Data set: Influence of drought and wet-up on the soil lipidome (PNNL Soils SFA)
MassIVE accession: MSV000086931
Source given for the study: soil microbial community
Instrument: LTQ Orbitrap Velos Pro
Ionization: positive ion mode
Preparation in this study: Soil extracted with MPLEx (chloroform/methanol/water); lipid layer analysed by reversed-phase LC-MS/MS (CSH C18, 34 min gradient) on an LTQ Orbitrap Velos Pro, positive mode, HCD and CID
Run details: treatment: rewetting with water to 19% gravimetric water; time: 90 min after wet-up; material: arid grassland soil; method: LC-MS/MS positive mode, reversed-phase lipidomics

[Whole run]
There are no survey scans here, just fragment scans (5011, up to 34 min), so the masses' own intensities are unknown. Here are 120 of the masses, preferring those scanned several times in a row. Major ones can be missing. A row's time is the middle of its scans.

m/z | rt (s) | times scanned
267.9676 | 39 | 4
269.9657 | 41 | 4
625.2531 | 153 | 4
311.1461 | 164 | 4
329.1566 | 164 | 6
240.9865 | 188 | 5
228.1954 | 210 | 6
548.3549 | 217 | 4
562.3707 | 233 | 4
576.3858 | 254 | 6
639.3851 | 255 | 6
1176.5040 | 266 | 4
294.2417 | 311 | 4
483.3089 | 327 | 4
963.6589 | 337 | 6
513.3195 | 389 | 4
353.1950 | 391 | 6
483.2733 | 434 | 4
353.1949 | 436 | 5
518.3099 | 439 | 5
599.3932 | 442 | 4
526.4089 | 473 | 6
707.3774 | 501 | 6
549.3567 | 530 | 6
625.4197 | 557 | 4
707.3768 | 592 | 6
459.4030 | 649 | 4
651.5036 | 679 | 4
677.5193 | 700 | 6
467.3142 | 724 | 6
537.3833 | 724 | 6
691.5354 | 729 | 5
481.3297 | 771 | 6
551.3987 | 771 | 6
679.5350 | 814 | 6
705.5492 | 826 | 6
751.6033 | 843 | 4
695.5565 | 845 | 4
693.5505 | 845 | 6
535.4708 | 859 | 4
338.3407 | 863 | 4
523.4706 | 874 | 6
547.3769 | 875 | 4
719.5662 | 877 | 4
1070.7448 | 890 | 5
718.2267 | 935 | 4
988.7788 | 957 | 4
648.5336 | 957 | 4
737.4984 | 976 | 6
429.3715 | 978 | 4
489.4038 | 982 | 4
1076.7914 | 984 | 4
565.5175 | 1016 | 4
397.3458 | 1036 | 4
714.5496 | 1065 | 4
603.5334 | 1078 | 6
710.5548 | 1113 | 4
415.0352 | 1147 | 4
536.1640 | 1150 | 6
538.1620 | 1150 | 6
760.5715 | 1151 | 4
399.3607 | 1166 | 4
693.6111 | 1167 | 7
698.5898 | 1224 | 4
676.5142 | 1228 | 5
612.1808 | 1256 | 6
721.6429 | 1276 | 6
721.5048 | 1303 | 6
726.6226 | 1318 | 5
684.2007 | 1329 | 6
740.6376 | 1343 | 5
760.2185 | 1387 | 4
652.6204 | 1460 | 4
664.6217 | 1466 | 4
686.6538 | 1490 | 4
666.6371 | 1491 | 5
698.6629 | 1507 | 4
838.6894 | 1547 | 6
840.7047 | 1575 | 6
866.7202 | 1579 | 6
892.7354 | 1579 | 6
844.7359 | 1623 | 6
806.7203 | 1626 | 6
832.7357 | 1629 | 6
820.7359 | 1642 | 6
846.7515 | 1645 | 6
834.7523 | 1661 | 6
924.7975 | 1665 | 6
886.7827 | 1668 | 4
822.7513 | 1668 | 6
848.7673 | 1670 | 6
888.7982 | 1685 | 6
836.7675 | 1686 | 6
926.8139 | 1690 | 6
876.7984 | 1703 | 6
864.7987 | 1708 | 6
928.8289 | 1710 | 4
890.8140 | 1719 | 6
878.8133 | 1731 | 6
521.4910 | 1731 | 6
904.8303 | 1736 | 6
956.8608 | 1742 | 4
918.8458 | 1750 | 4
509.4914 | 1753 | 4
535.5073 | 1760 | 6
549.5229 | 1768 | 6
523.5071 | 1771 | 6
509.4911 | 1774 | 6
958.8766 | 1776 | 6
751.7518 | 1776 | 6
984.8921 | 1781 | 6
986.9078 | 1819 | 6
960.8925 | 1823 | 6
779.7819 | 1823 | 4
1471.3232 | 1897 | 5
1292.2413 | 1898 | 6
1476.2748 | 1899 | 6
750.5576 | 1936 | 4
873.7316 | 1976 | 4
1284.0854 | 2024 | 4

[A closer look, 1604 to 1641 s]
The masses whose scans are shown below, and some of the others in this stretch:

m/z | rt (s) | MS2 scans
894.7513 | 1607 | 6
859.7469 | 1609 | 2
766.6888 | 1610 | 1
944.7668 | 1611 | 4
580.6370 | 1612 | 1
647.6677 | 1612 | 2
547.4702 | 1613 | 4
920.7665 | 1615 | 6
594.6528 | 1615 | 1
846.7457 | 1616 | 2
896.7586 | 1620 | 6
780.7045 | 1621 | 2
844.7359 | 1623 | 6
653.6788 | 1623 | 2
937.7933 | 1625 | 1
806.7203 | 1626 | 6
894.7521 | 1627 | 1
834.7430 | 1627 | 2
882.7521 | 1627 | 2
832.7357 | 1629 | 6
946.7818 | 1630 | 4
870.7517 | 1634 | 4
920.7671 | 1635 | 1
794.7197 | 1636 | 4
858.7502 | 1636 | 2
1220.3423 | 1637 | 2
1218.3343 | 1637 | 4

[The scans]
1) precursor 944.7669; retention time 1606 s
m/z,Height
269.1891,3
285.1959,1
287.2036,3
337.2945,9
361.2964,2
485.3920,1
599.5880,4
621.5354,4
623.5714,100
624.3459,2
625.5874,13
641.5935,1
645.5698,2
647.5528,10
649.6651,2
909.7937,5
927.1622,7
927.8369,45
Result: Ion formula probably C61H102NO6+.

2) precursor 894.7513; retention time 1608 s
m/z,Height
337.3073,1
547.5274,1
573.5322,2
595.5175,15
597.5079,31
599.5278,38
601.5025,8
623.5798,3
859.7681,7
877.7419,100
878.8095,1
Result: Ion formula probably C57H100NO6+. Much of the strong signal is not assigned to this ion.

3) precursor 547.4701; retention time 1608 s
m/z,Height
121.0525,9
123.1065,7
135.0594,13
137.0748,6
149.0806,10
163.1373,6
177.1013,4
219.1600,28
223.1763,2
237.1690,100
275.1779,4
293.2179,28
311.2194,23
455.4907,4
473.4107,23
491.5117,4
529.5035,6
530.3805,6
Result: Composition C35H63O4+; not identified further. This scan alone may not settle the call.

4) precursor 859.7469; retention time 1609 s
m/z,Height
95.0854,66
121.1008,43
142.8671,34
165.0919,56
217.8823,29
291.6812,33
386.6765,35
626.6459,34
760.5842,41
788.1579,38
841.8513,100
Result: Ion formula probably C53H99N2O6+. Another ion of the same compound would help confirm this.

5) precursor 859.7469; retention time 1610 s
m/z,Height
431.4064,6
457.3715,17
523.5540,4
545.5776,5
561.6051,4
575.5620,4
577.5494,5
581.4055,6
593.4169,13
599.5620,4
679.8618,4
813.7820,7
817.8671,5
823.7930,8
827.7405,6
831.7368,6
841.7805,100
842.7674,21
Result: Ion formula probably C53H99N2O6+. Another ion of the same compound would help confirm this.

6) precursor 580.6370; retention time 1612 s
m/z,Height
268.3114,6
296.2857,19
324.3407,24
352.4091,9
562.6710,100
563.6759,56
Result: Likely inorganic or metal-containing ion. This scan alone may not settle the call. Confidence 0.78.

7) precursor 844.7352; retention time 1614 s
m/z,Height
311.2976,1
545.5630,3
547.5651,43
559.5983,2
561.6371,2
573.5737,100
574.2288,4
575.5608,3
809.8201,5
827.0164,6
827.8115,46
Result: Ion formula probably C53H98NO6+. This scan alone may not settle the call.

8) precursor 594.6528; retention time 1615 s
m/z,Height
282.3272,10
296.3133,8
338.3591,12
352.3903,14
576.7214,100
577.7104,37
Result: Likely inorganic or metal-containing ion. Confidence 0.80.

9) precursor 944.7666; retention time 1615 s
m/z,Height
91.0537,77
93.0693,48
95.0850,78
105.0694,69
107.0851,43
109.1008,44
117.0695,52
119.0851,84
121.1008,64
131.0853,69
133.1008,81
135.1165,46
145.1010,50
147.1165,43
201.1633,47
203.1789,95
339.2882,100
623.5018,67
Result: Ion C61H102NO6+, likely [M+NH4]+ of C61H98O6; structure open. Confidence 0.99. Class: Glycerolipids.
Peaks: 91.0537: C7H7+; 93.0693: C7H9+; 95.0850: C7H11+; 105.0694: C8H9+; 107.0851: C8H11+; 109.1008: C8H13+; 117.0695: C9H9+; 119.0851: C9H11+; 121.1008: C9H13+; 131.0853: C10H11+; 133.1008: C10H13+; 135.1165: C10H15+; 145.1010: C11H13+; 147.1165: C11H15+; 201.1633: C15H21+; 203.1789: C15H23+; 339.2882: C21H39O3+; 623.5018: C41H67O4+

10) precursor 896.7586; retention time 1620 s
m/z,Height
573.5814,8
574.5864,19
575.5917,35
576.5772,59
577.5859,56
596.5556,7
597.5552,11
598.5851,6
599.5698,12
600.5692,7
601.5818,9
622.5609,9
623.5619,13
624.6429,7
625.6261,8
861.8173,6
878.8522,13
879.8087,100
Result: Ion formula probably C57H100NO6+. What was isolated is the M+2 isotope of that ion.

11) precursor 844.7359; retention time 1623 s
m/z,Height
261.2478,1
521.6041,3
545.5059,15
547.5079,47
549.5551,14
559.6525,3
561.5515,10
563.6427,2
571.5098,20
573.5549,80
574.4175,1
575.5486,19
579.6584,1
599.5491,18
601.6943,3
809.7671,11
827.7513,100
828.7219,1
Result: Composition C53H98NO6+; not identified further. This scan alone may not settle the call.

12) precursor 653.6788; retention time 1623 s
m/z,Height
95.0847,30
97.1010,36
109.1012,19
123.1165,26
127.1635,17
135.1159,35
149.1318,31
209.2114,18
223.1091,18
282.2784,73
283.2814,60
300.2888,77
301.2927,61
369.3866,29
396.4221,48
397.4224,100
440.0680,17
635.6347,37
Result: Small ions: 149.1318 C11H17+, 135.1159 C10H15+, 123.1165 C9H15+, 109.1012 C8H13+, 97.1010 C7H13+, 95.0847 C7H11+. No confident formula. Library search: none.

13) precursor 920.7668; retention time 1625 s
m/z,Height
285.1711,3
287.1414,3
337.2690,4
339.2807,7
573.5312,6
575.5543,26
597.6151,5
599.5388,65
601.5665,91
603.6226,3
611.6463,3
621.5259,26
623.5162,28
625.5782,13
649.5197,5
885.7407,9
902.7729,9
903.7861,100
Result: Ion formula probably C59H102NO6+. Confidence 0.81. Class: Glycerolipids.
Peaks: 575.5543: C42H71+; 597.6151: C39H81O3+; 599.5388: C40H71O3+; 601.5665: C44H73+; 625.5782: C42H75NO2+•; 649.5197: C43H69O4+

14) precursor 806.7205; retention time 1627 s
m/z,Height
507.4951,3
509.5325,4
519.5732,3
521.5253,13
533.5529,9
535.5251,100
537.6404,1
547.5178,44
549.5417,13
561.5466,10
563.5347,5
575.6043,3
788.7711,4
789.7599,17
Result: Composition C50H96NO6+; not identified further. This scan alone may not settle the call.

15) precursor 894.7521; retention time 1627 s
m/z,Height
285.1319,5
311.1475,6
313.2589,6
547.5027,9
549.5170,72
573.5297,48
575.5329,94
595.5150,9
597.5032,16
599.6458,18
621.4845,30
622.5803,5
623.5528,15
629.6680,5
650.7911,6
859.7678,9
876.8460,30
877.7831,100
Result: Ion formula probably C57H100NO6+.

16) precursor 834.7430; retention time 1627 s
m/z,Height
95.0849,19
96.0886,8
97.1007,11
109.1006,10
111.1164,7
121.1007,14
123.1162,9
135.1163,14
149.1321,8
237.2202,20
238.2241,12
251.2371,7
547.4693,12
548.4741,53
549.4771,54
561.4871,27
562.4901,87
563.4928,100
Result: Ion formula probably C52H98NO6+. What was isolated is the M+2 isotope of that ion.

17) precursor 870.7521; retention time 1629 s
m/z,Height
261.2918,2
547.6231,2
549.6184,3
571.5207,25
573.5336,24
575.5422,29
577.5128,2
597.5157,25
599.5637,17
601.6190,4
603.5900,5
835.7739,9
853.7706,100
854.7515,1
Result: Ion formula probably C55H100NO6+.

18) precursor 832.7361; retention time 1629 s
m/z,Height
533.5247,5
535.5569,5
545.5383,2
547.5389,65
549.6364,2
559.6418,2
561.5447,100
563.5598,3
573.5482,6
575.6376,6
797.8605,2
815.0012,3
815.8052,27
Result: Ion formula probably C52H98NO6+. This scan alone may not settle the call. Confidence 0.70.

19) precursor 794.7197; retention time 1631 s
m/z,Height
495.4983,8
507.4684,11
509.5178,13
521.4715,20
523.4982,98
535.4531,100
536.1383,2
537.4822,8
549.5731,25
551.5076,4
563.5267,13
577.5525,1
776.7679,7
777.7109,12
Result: Composition C49H96NO6+; not identified further. This scan alone may not settle the call.

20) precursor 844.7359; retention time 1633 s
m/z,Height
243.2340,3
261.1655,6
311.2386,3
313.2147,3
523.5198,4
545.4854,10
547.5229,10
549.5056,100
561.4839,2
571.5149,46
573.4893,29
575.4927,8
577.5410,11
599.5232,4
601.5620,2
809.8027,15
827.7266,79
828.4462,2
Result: Composition C53H98NO6+; not identified further. This scan alone may not settle the call.

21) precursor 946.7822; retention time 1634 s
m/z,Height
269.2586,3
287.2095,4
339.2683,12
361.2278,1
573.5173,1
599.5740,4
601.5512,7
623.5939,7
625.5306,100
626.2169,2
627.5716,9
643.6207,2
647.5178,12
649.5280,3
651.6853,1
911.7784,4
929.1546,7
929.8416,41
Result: Ion C61H104NO6+, likely [M+NH4]+ of C61H100O6; structure open. Confidence 0.76.
Peaks: 339.2683: C24H35O+; 599.5740: C41H75O2+; 601.5512: C40H73O3+; 623.5939: C40H79O4+; 625.5306: C45H69O+

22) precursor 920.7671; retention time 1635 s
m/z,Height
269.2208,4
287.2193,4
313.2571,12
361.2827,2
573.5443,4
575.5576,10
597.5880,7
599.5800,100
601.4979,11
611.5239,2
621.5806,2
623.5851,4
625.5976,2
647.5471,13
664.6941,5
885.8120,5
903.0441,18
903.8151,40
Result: Composition C59H102NO6+; not identified further.

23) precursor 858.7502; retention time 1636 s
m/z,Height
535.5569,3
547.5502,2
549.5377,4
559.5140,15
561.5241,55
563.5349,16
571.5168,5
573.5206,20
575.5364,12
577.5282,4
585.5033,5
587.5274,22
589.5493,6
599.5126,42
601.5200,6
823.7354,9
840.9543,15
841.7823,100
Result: Ion formula probably C54H100NO6+. Confidence 0.75.
Peaks: 561.5241: C37H69O3+; 573.5206: C38H69O3+; 575.5364: C38H71O3+; 587.5274: C38H69NO3+•

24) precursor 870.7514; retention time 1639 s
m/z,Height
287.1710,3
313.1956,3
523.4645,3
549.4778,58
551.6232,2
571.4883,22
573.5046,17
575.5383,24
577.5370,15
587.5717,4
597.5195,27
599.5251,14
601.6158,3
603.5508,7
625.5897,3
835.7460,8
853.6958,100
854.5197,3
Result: Ion formula probably C55H100NO6+.

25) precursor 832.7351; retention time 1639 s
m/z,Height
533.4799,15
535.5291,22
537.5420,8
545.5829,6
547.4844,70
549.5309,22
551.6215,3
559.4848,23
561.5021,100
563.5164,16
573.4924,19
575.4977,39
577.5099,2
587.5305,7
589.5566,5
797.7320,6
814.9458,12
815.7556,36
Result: Ion formula probably C52H98NO6+.

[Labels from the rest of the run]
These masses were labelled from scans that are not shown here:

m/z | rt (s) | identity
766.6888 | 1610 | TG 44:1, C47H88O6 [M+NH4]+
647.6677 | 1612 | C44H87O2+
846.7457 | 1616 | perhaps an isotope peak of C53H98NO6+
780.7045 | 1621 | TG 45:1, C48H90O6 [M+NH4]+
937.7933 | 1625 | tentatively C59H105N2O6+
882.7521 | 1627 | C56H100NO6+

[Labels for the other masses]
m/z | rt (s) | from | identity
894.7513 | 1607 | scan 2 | tentatively C57H100NO6+ (the spectrum may be mixed)
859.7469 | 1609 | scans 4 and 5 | tentatively C53H99N2O6+
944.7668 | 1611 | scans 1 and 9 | probably C61H98O6 [M+NH4]+
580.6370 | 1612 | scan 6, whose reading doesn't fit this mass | unlabelled
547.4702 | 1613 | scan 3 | probably C35H63O4+
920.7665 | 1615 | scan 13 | tentatively C59H102NO6+
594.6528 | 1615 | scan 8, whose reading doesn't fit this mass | unlabelled
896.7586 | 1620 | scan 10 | perhaps an isotope peak of C57H100NO6+
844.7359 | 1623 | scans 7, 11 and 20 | tentatively C53H98NO6+
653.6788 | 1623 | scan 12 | unlabelled
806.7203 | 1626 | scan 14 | probably C50H96NO6+
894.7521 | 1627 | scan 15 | tentatively C57H100NO6+
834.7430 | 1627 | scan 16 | perhaps an isotope peak of C52H98NO6+
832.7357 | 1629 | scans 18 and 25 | tentatively C52H98NO6+
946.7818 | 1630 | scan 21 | probably C61H100O6 [M+NH4]+
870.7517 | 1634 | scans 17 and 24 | tentatively C55H100NO6+
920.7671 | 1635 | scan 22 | probably C59H102NO6+
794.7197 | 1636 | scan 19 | probably C49H96NO6+
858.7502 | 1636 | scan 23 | tentatively C54H100NO6+
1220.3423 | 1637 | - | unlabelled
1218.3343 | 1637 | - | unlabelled